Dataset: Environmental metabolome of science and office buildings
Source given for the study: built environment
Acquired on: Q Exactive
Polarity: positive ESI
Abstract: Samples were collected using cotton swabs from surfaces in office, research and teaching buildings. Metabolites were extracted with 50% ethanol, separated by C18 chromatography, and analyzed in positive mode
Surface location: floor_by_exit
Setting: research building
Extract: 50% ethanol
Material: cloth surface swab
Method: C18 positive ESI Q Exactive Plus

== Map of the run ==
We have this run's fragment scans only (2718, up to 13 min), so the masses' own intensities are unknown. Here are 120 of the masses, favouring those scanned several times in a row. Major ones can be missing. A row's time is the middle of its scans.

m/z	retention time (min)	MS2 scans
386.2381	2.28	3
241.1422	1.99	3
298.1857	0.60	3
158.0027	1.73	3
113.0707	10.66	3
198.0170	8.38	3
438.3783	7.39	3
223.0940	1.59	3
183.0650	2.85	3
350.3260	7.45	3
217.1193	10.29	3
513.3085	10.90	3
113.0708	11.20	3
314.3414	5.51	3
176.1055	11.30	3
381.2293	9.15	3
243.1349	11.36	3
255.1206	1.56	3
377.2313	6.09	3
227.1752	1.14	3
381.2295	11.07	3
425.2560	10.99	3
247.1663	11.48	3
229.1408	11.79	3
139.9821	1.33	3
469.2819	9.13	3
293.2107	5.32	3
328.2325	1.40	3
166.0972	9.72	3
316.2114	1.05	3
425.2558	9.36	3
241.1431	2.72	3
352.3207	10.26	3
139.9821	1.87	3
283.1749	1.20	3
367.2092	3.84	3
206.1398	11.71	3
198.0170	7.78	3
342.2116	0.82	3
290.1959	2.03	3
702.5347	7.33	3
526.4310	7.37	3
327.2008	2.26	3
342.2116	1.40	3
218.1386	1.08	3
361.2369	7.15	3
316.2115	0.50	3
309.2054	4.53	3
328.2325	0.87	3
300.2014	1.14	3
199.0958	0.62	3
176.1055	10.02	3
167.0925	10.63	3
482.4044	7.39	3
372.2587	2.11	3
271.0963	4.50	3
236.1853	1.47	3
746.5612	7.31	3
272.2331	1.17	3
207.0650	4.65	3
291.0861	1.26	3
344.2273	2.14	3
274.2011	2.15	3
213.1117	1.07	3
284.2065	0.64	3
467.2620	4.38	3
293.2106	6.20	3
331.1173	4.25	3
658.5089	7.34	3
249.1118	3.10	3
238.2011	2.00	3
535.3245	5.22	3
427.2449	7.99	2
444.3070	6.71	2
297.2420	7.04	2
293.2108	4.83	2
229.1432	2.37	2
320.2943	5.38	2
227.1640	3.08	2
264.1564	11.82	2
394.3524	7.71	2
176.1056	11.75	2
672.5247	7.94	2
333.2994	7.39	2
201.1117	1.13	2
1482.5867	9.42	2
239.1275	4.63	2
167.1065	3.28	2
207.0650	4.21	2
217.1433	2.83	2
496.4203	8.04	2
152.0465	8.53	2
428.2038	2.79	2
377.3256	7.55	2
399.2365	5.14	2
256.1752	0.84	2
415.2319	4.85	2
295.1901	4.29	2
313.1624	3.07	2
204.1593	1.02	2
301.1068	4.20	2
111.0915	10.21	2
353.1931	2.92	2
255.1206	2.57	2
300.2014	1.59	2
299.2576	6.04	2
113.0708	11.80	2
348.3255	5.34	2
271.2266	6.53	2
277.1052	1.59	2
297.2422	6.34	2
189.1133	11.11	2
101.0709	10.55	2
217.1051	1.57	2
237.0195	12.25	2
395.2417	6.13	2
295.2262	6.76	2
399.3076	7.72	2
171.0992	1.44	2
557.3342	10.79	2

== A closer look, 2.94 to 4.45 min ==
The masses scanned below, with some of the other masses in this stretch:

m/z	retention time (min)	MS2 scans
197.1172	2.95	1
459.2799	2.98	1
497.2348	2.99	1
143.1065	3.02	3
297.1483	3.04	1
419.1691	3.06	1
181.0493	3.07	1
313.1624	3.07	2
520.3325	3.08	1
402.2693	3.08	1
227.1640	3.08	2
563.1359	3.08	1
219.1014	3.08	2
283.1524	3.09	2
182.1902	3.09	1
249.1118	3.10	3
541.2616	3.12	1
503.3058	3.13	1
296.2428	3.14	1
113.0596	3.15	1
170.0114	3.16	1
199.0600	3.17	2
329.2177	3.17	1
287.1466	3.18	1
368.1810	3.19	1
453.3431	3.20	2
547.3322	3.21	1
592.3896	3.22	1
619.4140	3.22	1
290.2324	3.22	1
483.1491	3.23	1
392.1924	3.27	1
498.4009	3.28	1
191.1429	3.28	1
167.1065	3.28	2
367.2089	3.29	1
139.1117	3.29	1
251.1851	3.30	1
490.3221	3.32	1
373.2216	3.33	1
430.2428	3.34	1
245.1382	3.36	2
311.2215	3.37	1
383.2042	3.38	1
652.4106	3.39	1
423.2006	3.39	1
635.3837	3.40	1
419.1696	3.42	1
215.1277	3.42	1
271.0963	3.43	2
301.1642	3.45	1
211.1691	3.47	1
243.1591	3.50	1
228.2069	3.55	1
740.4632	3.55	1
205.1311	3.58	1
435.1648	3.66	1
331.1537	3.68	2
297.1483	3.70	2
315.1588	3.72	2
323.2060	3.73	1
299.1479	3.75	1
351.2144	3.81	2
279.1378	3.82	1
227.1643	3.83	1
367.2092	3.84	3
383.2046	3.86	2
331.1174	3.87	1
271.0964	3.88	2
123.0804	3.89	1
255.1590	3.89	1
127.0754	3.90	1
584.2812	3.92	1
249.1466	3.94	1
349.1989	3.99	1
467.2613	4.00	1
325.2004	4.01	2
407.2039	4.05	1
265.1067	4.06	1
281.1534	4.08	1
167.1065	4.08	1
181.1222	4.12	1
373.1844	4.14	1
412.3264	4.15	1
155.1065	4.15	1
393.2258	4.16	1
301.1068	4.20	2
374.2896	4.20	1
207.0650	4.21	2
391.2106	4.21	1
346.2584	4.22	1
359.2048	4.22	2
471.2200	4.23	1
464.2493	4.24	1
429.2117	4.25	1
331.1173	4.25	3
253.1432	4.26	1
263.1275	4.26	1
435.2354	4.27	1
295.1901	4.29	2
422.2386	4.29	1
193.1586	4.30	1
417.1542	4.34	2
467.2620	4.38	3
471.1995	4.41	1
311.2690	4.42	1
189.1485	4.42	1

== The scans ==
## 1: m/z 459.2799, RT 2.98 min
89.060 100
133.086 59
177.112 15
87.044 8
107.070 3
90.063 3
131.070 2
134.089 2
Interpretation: Tentative: decaethylene glycol (C20H42O11, [M+H]+), OCCOCCOCCOCCOCCOCCOCCOCCOCCOCCO, or a close isomer. (Organic oxygen compounds / Organooxygen compounds).
Annotated peaks:
87.044 C4H7O2+
89.060 C4H9O2+
107.070 C4H11O3+
131.070 C6H11O3+
133.086 C6H13O3+
177.112 C8H17O4+

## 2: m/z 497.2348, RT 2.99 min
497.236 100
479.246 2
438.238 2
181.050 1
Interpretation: Elutes with scan 1, and together they fit one molecule, C20H42O11, as [M+H]+ there and [M+K]+ here. That would make the ion C20H42KO11+.

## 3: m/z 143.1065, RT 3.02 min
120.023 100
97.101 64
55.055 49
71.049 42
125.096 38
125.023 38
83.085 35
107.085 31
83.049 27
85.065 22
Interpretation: Likely formula C8H14O2 ([M+H]+, ion C8H15O2+). (p = 0.76).
Annotated peaks:
55.055 C4H7+
71.049 C4H7O+
83.049 C5H7O+
83.085 C6H11+
85.065 C5H9O+
97.101 C7H13+
107.085 C8H11+
125.096 C8H13O+

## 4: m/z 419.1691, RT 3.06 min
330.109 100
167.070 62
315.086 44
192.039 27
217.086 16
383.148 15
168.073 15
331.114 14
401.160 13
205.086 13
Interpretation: [M+H]+ of C22H26O8; probably syringaresinol, COc1cc(C2OCC3C(c4cc(OC)c(O)c(OC)c4)OCC23)cc(OC)c1O or a near isomer. (p = 0.77).
Annotated peaks:
167.070 C9H11O3+
205.086 C12H13O3+
217.086 C13H13O3+
315.086 C17H15O6+
330.109 C18H18O6+•
383.148 C22H23O6+
401.160 C22H25O7+
Ranked candidates for C22H26O8 [M+H]+:
syringaresinol, COc1cc(C2OCC3C(c4cc(OC)c(O)c(OC)c4)OCC23)cc(OC)c1O, p=0.42
something else, p=0.58

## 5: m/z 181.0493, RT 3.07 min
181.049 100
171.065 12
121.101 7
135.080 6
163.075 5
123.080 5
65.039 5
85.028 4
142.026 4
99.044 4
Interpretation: Tentatively Syringic acid, COc1cc(C(=O)O)cc(OC)c1O (C9H10O5, [M+H-H2O]+).

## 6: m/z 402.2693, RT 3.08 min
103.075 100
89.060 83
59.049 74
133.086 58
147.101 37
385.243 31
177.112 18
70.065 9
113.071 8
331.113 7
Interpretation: Tentatively COCCOCCOCCOCCOCCOCCOCCOCCO (C17H36O9, [M+NH4]+). (p = 0.69). Likely class: Organooxygen compounds.
Annotated peaks:
59.049 C3H7O+
89.060 C4H9O2+
103.075 C5H11O2+
133.086 C6H13O3+
147.101 C7H15O3+
177.112 C8H17O4+
385.243 C17H37O9+
Ranked candidates for C17H36O9 [M+NH4]+:
COCCOCCOCCOCCOCCOCCOCCOCCO, p=0.69
something else, p=0.31

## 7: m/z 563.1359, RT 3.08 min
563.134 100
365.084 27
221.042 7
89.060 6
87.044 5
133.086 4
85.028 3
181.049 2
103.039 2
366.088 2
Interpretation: [M+Na]+ of C24H28O14; a weak lead is COc1cc(C(=O)OCC2OC(Oc3c(OC)cc(C(=O)O)cc3OC)C(O)C(O)C2O)cc(OC)c1O or something close to it. (p = 0.52). Likely class: Tannins.
Annotated peaks:
85.028 C4H5O2+
87.044 C4H7O2+
89.060 C4H9O2+
103.039 C4H7O3+
133.086 C6H13O3+
181.049 C9H9O4+
221.042 C9H10NaO5+
365.084 C15H18NaO9+
563.134 C24H28NaO14+ (precursor)
Ranked candidates for C24H28O14 [M+Na]+:
COc1cc(C(=O)OCC2OC(Oc3c(OC)cc(C(=O)O)cc3OC)C(O)C(O)C2O)cc(OC)c1O, p=0.40
COc1cc(C(=O)OCC2OC(OC(=O)c3cc(OC)c(O)c(OC)c3)C(O)C(O)C2O)cc(OC)c1O, p=0.16
something else, p=0.44

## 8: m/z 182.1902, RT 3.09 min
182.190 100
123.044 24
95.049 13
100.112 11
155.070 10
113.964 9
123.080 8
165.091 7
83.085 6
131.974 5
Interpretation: Best ion formula, uncertain: C12H24N+.

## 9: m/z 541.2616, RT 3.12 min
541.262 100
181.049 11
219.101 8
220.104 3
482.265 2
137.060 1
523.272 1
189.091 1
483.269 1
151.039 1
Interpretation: [M+K]+ of C22H46O12, probably undecaethylene glycol, OCCOCCOCCOCCOCCOCCOCCOCCOCCOCCOCCO. (p = 0.85). Likely class: Organooxygen compounds. This ion alone may not settle the call.
Annotated peaks:
137.060 C8H9O2+
151.039 C8H7O3+
181.049 C9H9O4+
189.091 C12H13O2+
219.101 C13H15O3+
541.262 C22H46KO12+ (precursor)

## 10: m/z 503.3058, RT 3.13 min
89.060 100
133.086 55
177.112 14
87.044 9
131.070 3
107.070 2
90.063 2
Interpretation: Elutes with scan 9, and the two masses fit one molecule, C22H46O12, as [M+K]+ there and [M+H]+ here. Neutral formula C22H46O12 ([M+H]+); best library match undecaethylene glycol, SMILES OCCOCCOCCOCCOCCOCCOCCOCCOCCOCCOCCO. Belongs to Organic oxygen compounds / Organooxygen compounds.
Annotated peaks:
87.044 C4H7O2+
89.060 C4H9O2+ (*CCOCCO)
107.070 C4H11O3+ (*OCCOCCO)
131.070 C6H11O3+
133.086 C6H13O3+ (*CCOCCOCCO)
177.112 C8H17O4+ (*CCOCCOCCOCCO)

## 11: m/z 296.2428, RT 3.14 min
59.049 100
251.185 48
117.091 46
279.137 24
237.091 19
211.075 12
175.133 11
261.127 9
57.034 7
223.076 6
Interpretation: Best ion formula, uncertain: C14H34NO5+. A better scan would help confirm this. (p = 0.70).
Annotated peaks:
57.034 C3H5O+
59.049 C3H7O+
117.091 C6H13O2+
251.185 C12H27O5+
Ranked candidates for C14H30O5 [M+NH4]+:
CCOCC(C)OCC(C)OCC(C)OCC(C)O, p=0.17
2-[2-[2-(2-ethoxypropoxy)propoxy]propoxy]propan-1-ol, CCOC(C)COC(C)COC(C)COC(C)CO, p=0.05
something else, p=0.78

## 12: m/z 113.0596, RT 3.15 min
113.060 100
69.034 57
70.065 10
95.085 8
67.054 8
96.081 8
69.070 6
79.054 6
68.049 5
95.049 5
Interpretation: Mass differences fit CO2 to 69.070, CH2O2 to 67.054. By mass alone: 95.049 C6H7O+, 79.054 C6H7+, 69.070 C5H9+, 69.034 C4H5O+, 68.049 C4H6N+, 67.054 C5H7+. Formula: undetermined. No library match.

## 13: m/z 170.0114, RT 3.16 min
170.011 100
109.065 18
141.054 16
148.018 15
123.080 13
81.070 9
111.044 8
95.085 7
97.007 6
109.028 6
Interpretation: By mass alone: 109.028 C6H5O2+. Formula: undetermined. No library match.

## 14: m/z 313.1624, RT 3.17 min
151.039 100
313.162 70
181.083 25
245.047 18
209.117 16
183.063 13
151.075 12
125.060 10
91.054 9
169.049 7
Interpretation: By mass alone: 169.049 C8H9O4+, 91.054 C7H7+. Formula: undetermined. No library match.

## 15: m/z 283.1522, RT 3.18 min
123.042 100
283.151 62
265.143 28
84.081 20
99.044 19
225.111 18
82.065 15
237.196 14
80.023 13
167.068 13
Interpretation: Mass differences fit H2O to 265.143. By mass alone: 99.044 C5H7O2+, 84.081 C5H10N+, 82.065 C5H8N+. Formula: undetermined. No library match.

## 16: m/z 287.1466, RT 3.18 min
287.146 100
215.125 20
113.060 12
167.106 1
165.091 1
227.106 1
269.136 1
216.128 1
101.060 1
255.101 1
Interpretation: Best ion formula, uncertain: C12H24NaO6+. This ion alone may not settle the call. (p = 0.70).
Annotated peaks:
101.060 C5H9O2+
113.060 C6H9O2+
165.091 C10H13O2+
167.106 C10H15O2+
215.125 C9H20NaO4+
269.136 C12H22NaO5+
287.146 C12H24NaO6+ (precursor)

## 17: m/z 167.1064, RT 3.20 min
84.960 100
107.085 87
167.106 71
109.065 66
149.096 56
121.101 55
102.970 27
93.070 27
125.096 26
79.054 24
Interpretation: Ion formula C10H15O2+; adduct and structure open. (p = 1.00).
Annotated peaks:
79.054 C6H7+
93.070 C7H9+
107.085 C8H11+
109.065 C7H9O+
121.101 C9H13+
125.096 C8H13O+
149.096 C10H13O+
167.106 C10H15O2+ (precursor)

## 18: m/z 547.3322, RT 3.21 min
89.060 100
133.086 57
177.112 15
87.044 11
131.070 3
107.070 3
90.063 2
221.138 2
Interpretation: [M+H]+ of C24H50O13, probably dodecaethylene glycol, OCCOCCOCCOCCOCCOCCOCCOCCOCCOCCOCCOCCO. (p = 0.84). Likely class: Organooxygen compounds.
Annotated peaks:
87.044 C4H7O2+
89.060 C4H9O2+ (*CCOCCO)
133.086 C6H13O3+ (*CCOCCOCCO)
177.112 C8H17O4+ (*CCOCCOCCOCCO)
Ranked candidates for C24H50O13 [M+H]+:
dodecaethylene glycol, OCCOCCOCCOCCOCCOCCOCCOCCOCCOCCOCCOCCO, p=0.84
something else, p=0.16

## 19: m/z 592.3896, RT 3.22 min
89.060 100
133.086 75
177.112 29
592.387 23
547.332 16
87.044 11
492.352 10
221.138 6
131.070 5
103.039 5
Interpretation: Likely formula C26H54O13 ([M+NH4]+, ion C26H58NO13+). (p = 0.77). Likely class: Organooxygen compounds.
Annotated peaks:
87.044 C4H7O2+
89.060 C4H9O2+
103.039 C4H7O3+
131.070 C6H11O3+
133.086 C6H13O3+
177.112 C8H17O4+
221.138 C10H21O5+
492.352 C25H50NO8+
547.332 C24H51O13+
592.387 C26H58NO13+ (precursor)
Ranked candidates for C26H54O13 [M+NH4]+:
CCOCCOCCOCCOCCOCCOCCOCCOCCOCCOCCOCCOCCO, p=0.43
OCCOCCOCCOCCOCCOCCCCOCCOCCOCCOCCOCCOCCO, p=0.05
something else, p=0.52

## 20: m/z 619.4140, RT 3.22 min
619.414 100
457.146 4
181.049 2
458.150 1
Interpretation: Ion formula C30H56N6NaO6+; adduct and structure open. This ion alone may not settle the call.

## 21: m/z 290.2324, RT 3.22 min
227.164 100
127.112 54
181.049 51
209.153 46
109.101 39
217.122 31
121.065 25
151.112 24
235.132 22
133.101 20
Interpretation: Likely formula C15H28O4 ([M+NH4]+, ion C15H32NO4+). (p = 0.77).
Annotated peaks:
109.101 C8H13+
121.065 C8H9O+
127.112 C8H15O+
133.101 C10H13+
151.112 C10H15O+
209.153 C13H21O2+
227.164 C13H23O3+

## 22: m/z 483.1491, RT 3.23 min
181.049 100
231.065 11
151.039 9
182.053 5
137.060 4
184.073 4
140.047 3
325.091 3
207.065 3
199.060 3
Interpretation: [M+H]+ of C22H26O12; a weak lead is COc1cc(OC2OC(COC(=O)c3cc(OC)c(O)c(OC)c3)C(O)C(O)C2O)ccc1O or something close to it. (p = 0.51). Likely class: Tannins.
Annotated peaks:
151.039 C8H7O3+
181.049 C9H9O4+
231.065 C13H11O4+
Ranked candidates for C22H26O12 [M+H]+:
COc1cc(OC2OC(COC(=O)c3cc(OC)c(O)c(OC)c3)C(O)C(O)C2O)ccc1O, p=0.16
4-Hydroxy-2-methoxyphenol 1-O-(6-O-syringoyl)glucoside, COc1cc(O)ccc1OC1OC(COC(=O)c2cc(OC)c(O)c(OC)c2)C(O)C(O)C1O, p=0.04
something else, p=0.80

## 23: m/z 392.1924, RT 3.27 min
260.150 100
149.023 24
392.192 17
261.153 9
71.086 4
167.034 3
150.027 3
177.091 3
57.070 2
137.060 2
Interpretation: Probably not a sample metabolite as such: magnesium adduct ion, MgC16H33N2O5Cl+. (p = 0.54)

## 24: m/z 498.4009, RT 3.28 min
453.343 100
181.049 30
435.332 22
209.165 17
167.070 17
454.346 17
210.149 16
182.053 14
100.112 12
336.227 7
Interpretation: Mass differences fit C2H7N to 453.343. By mass alone: 100.112 C6H14N+. Formula: undetermined. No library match.

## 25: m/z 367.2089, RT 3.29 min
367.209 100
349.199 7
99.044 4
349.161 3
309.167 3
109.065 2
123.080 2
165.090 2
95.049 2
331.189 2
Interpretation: Likely formula C18H32O6 ([M+Na]+, ion C18H32NaO6+). (p = 0.87).
Annotated peaks:
95.049 C6H7O+
99.044 C5H7O2+
109.065 C7H9O+
123.080 C8H11O+
165.090 C10H13O2+
309.167 C15H26NaO5+
349.199 C18H30NaO5+
367.209 C18H32NaO6+ (precursor)

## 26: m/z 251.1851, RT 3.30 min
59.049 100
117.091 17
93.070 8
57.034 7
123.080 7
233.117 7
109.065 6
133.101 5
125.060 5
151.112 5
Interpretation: Likely formula C12H26O5 ([M+H]+, ion C12H27O5+). (p = 0.95). Likely class: Organooxygen compounds.
Annotated peaks:
57.034 C3H5O+
59.049 C3H7O+
93.070 C7H9+
109.065 C7H9O+
117.091 C6H13O2+
123.080 C8H11O+
125.060 C7H9O2+
133.101 C10H13+
151.112 C10H15O+
Ranked candidates for C12H26O5 [M+H]+:
Tetrapropylene glycol, CC(O)COC(C)COC(C)COC(C)CO, p=0.48
CC(O)COCC(C)OC(C)COCC(C)O, p=0.05
1-[2-[2-(2-hydroxypropoxy)propoxy]propoxy]propan-2-ol, CC(O)COCC(C)OCC(C)OCC(C)O, p=0.04
CC(O)COC(C)COCC(C)OCC(C)O, p=0.04
something else, p=0.39

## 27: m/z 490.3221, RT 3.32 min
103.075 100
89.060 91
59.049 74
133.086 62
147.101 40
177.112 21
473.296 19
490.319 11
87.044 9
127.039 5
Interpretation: [M+NH4]+ of C21H44O11, probably COCCOCCOCCOCCOCCOCCOCCOCCOCCOCCO. (p = 0.73). Likely class: Organooxygen compounds.
Annotated peaks:
59.049 C3H7O+
87.044 C4H7O2+
89.060 C4H9O2+
103.075 C5H11O2+ (*CCOCCOC)
127.039 C6H7O3+
133.086 C6H13O3+
147.101 C7H15O3+ (*CCOCCOCCOC)
177.112 C8H17O4+
473.296 C21H45O11+
490.319 C21H48NO11+ (precursor)
Ranked candidates for C21H44O11 [M+NH4]+:
COCCOCCOCCOCCOCCOCCOCCOCCOCCOCCO, p=0.73
something else, p=0.27

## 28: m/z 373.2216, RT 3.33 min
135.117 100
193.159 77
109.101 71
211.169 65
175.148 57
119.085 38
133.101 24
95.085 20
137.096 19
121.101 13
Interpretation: Likely formula C19H32O7 ([M+H]+, ion C19H33O7+). (p = 0.98). Likely class: Fatty Acyls.
Annotated peaks:
95.085 C7H11+
109.101 C8H13+
119.085 C9H11+
121.101 C9H13+
133.101 C10H13+
135.117 C10H15+
137.096 C9H13O+
175.148 C13H19+
193.159 C13H21O+
211.169 C13H23O2+
Ranked candidates for C19H32O7 [M+H]+:
CC1=CC(=O)CC(C)(C)C1CCC(C)OC1OC(CO)C(O)C(O)C1O, p=0.12
something else, p=0.88

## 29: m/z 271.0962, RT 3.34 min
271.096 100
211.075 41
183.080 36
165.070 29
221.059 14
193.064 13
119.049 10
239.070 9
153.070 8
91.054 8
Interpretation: [M+H]+ of C16H14O4; a weak lead is COc1cc(C=Cc2ccc(O)c(C=O)c2)ccc1O or something close to it. (p = 0.50). Likely class: Stilbenes.
Annotated peaks:
91.054 C7H7+
119.049 C8H7O+
153.070 C12H9+
165.070 C13H9+
183.080 C13H11O+
193.064 C14H9O+
211.075 C14H11O2+
221.059 C15H9O2+
239.070 C15H11O3+
271.096 C16H15O4+ (precursor)
Ranked candidates for C16H14O4 [M+H]+:
COc1cc(C=Cc2ccc(O)c(C=O)c2)ccc1O, p=0.12
COc1cc(C=Cc2ccc(O)cc2)cc(C=O)c1O (in silico), p=0.05
something else, p=0.83

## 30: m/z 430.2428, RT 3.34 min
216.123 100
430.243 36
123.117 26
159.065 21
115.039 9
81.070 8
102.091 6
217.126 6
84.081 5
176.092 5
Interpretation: [M+H]+ of C21H35NO8, probably COC(=O)CCC(=O)OCCN1C(C)(C)CC(OC(=O)CCC(=O)OC)CC1(C)C. (p = 0.78). Likely class: Carboxylic acids and derivatives.
Annotated peaks:
81.070 C6H9+
84.081 C5H10N+ tetrahydropyridinium (piperidine type)
102.091 C5H12NO+
115.039 C5H7O3+ (*C(=O)CCC(=O)OC)
123.117 C9H15+
159.065 C7H11O4+ (*CCOC(=O)CCC(=O)OC)
176.092 C7H14NO4+
216.123 C10H18NO4+
430.243 C21H36NO8+ (precursor)
Ranked candidates for C21H35NO8 [M+H]+:
COC(=O)CCC(=O)OCCN1C(C)(C)CC(OC(=O)CCC(=O)OC)CC1(C)C, p=0.78
something else, p=0.22

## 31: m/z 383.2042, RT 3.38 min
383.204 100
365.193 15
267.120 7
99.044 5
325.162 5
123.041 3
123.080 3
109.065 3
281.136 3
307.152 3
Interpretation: Best ion formula, uncertain: C18H32NaO7+. (p = 0.60).
Annotated peaks:
99.044 C5H7O2+
109.065 C7H9O+
123.041 C5H8NaO2+
123.080 C8H11O+
267.120 C12H20NaO5+
281.136 C13H22NaO5+
307.152 C15H24NaO5+
325.162 C15H26NaO6+
365.193 C18H30NaO6+
383.204 C18H32NaO7+ (precursor)

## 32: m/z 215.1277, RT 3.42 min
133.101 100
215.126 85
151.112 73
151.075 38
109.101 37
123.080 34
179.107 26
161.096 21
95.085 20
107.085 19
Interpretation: Level 3: related to the [M+H]+ ion of Dodecanedioic acid, O=C(O)CCCCCCCCCCC(=O)O, with -CH4 (-16.0313 Da). 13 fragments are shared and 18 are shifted. So [M+H]+ of C11H18O4. The formula is firmer than the structure.
Annotated peaks:
95.085 C7H11+
107.085 C8H11+
109.101 C8H13+
133.101 C10H13+
151.112 C10H15O+
161.096 C11H13O+
179.107 C11H15O2+
215.126 C11H19O4+ (precursor)

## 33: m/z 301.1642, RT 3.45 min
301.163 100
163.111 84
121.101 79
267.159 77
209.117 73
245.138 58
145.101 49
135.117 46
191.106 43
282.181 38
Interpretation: Ion formula C15H25O6+; adduct and structure open. (p = 0.93).
Annotated peaks:
121.101 C9H13+
135.117 C10H15+
145.101 C11H13+
163.111 C11H15O+
191.106 C12H15O2+
209.117 C12H17O3+
245.138 C12H21O5+
301.163 C15H25O6+ (precursor)

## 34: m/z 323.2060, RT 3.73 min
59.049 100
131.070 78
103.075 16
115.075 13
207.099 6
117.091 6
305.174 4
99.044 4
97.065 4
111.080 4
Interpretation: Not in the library, but it fragments like PPG (5) (CC(O)COC(C)COC(C)COC(C)COC(C)CO) offset by +13.9793 = +O -H2. 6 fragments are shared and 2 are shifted. Formula C15H30O7, [M+H]+. Treat the relationship as a lead only.
Annotated peaks:
59.049 C3H7O+
115.075 C6H11O2+
117.091 C6H13O2+
131.070 C6H11O3+

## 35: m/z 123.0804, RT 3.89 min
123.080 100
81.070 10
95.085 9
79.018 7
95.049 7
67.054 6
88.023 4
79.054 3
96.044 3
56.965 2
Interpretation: Likely formula C8H10O ([M+H]+, ion C8H11O+). (p = 0.84).
Annotated peaks:
67.054 C5H7+
79.018 C5H3O+
79.054 C6H7+
81.070 C6H9+
95.049 C6H7O+
95.085 C7H11+
123.080 C8H11O+ (precursor)

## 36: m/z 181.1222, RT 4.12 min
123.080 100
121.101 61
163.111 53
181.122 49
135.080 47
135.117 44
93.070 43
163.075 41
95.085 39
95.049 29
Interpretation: Ion formula C11H17O2+; adduct and structure open. (p = 1.00).
Annotated peaks:
93.070 C7H9+
95.049 C6H7O+
95.085 C7H11+
121.101 C9H13+
123.080 C8H11O+
135.080 C9H11O+
135.117 C10H15+
163.111 C11H15O+
181.122 C11H17O2+ (precursor)

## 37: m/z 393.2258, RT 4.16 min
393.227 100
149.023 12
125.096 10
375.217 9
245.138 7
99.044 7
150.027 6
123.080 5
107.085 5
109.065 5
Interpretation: Best ion formula, uncertain: C22H33O6+. (p = 0.72).
Annotated peaks:
99.044 C5H7O2+
107.085 C8H11+
109.065 C7H9O+
123.080 C8H11O+
125.096 C8H13O+
149.023 C8H5O3+
245.138 C12H21O5+
375.217 C22H31O5+
393.227 C22H33O6+ (precursor)

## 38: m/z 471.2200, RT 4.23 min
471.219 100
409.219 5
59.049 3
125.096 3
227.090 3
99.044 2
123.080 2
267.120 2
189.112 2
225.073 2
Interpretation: Likely formula C21H36O10 ([M+Na]+, ion C21H36NaO10+). (p = 0.93).
Annotated peaks:
59.049 C3H7O+
99.044 C5H7O2+
123.080 C8H11O+
125.096 C8H13O+
189.112 C9H17O4+
225.073 C9H14NaO5+
227.090 C9H16NaO5+
267.120 C12H20NaO5+
409.219 C20H34NaO7+
471.219 C21H36NaO10+ (precursor)

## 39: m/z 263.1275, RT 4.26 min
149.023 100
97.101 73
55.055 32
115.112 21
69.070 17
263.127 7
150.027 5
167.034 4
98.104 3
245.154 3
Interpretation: Ion formula C15H19O4+; adduct and structure open. (p = 1.00).
Annotated peaks:
55.055 C4H7+
69.070 C5H9+
97.101 C7H13+
115.112 C7H15O+
149.023 C8H5O3+
263.127 C15H19O4+ (precursor)

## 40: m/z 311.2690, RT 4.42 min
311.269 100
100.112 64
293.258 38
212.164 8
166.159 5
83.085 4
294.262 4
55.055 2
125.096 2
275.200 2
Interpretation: Ion formula C18H35N2O2+; adduct and structure open. (p = 1.00).
Annotated peaks:
83.085 C6H11+
100.112 C6H14N+
166.159 C11H20N+
212.164 C12H22NO2+
293.258 C18H33N2O+
311.269 C18H35N2O2+ (precursor)

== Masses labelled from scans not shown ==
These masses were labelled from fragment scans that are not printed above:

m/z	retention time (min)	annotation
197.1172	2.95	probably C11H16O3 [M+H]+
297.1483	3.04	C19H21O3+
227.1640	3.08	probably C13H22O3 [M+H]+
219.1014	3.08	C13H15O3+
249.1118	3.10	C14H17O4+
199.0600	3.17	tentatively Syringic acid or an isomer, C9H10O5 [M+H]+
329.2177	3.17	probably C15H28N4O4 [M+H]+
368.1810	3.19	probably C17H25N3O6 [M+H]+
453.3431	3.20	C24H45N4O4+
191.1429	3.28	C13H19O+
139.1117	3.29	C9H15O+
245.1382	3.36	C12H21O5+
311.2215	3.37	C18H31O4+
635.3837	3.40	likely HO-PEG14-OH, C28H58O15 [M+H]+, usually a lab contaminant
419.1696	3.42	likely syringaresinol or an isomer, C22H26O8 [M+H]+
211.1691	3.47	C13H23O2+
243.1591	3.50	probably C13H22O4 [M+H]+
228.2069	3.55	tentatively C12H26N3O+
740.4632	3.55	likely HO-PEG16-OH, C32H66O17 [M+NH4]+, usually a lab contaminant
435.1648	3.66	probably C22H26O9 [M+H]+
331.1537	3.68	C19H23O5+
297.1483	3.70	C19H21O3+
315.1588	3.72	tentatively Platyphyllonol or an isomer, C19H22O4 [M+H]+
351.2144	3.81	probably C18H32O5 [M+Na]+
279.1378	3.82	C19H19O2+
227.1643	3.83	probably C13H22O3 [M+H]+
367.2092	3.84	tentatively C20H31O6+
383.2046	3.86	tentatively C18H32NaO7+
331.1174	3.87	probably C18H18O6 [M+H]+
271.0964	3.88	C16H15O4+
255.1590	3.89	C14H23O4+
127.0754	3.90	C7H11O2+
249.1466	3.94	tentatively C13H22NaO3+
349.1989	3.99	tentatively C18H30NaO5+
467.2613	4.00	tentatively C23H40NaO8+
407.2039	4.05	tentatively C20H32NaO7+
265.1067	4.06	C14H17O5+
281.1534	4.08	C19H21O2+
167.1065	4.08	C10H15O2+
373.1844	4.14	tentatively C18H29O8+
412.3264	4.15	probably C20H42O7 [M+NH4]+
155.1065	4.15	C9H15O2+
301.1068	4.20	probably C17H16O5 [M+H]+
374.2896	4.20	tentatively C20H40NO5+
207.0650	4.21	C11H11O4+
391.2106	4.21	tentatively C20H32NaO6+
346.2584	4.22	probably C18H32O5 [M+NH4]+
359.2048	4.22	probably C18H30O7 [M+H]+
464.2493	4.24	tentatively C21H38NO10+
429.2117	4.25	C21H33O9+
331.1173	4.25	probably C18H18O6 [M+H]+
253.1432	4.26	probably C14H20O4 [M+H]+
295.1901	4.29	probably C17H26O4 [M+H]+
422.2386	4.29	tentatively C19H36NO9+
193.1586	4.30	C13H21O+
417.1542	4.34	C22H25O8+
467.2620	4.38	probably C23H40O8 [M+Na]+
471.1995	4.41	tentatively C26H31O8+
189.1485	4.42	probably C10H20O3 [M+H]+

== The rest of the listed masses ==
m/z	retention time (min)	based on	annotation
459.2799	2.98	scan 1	tentatively decaethylene glycol or an isomer, C20H42O11 [M+H]+, usually a lab contaminant
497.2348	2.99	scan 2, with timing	probably [M+K]+ of the molecule that gives 459.2799 (tentatively decaethylene glycol or an isomer), usually a lab contaminant
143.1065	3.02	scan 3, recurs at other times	probably C8H14O2 [M+H]+ (perhaps background, or a peak's tail)
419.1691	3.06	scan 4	likely syringaresinol or an isomer, C22H26O8 [M+H]+
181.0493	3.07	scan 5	tentatively Syringic acid, C9H10O5 [M+H-H2O]+
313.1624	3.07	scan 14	unassigned
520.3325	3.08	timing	probably [M+NH4]+ of the molecule that gives 503.3058 (putatively undecaethylene glycol), usually a lab contaminant
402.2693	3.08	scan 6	tentatively COCCOCCOCCOCCOCCOCCOCCOCCO, C17H36O9 [M+NH4]+, usually a lab contaminant
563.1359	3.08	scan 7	tentatively COc1cc(C(=O)OCC2OC(Oc3c(OC)cc(C(=O)O)cc3OC)C(O)C(O)C2O)cc(OC)c1O or an isomer, C24H28O14 [M+Na]+
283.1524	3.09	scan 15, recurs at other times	unassigned (perhaps background, or a peak's tail)
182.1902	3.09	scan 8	tentatively C12H24N+
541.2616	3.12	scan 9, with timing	probably [M+K]+ of the molecule that gives 503.3058 (putatively undecaethylene glycol), usually a lab contaminant
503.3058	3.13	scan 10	putatively undecaethylene glycol, C22H46O12 [M+H]+, usually a lab contaminant
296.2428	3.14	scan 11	tentatively C14H34NO5+
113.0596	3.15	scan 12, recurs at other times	unassigned (perhaps background, or a peak's tail)
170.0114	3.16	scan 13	unassigned
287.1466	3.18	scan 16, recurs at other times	tentatively C12H24NaO6+ (perhaps background, or a peak's tail)
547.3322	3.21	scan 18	likely dodecaethylene glycol, C24H50O13 [M+H]+, usually a lab contaminant
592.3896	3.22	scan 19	probably C26H54O13 [M+NH4]+, in a PEG-type series, so probably a contaminant
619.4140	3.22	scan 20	probably C30H56N6NaO6+
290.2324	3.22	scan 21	probably C15H28O4 [M+NH4]+
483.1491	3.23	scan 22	tentatively COc1cc(OC2OC(COC(=O)c3cc(OC)c(O)c(OC)c3)C(O)C(O)C2O)ccc1O or an isomer, C22H26O12 [M+H]+
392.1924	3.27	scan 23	probably a magnesium adduct ion
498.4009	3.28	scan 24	unassigned
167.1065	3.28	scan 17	C10H15O2+
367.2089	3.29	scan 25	probably C18H32O6 [M+Na]+
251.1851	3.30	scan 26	probably C12H26O5 [M+H]+
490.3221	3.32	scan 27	likely COCCOCCOCCOCCOCCOCCOCCOCCOCCOCCO, C21H44O11 [M+NH4]+, usually a lab contaminant
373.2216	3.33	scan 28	probably C19H32O7 [M+H]+
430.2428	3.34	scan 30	likely COC(=O)CCC(=O)OCCN1C(C)(C)CC(OC(=O)CCC(=O)OC)CC1(C)C, C21H35NO8 [M+H]+, usually a lab contaminant
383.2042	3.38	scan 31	tentatively C18H32NaO7+
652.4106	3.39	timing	probably [M+NH4]+ of the molecule that gives 635.3837 (likely HO-PEG14-OH), usually a lab contaminant
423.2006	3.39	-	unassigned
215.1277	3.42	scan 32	probably C11H18O4 [M+H]+
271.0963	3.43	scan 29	tentatively COc1cc(C=Cc2ccc(O)c(C=O)c2)ccc1O or an isomer, C16H14O4 [M+H]+
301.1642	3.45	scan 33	C15H25O6+
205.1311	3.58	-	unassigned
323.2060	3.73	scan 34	probably C15H30O7 [M+H]+
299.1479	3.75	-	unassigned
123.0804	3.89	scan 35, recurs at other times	probably C8H10O [M+H]+ (perhaps background, or a peak's tail)
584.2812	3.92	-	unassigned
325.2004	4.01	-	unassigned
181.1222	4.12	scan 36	C11H17O2+
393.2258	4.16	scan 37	tentatively C22H33O6+
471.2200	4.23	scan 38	probably C21H36O10 [M+Na]+
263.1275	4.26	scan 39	C15H19O4+
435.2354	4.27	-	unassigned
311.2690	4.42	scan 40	C18H35N2O2+

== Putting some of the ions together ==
- At 2.98 min, 2 masses probably come from one molecule, tentatively decaethylene glycol or an isomer (C20H42O11), usually a lab contaminant: 459.2799 [M+H]+ and 497.2348 [M+K]+.
- At 3.13 min, 3 masses probably come from one molecule, putatively undecaethylene glycol (C22H46O12), usually a lab contaminant: 503.3058 [M+H]+, 520.3325 [M+NH4]+ and 541.2616 [M+K]+.
- At 3.40 min, 2 masses probably come from one molecule, likely HO-PEG14-OH (C28H58O15), usually a lab contaminant: 635.3837 [M+H]+ and 652.4106 [M+NH4]+.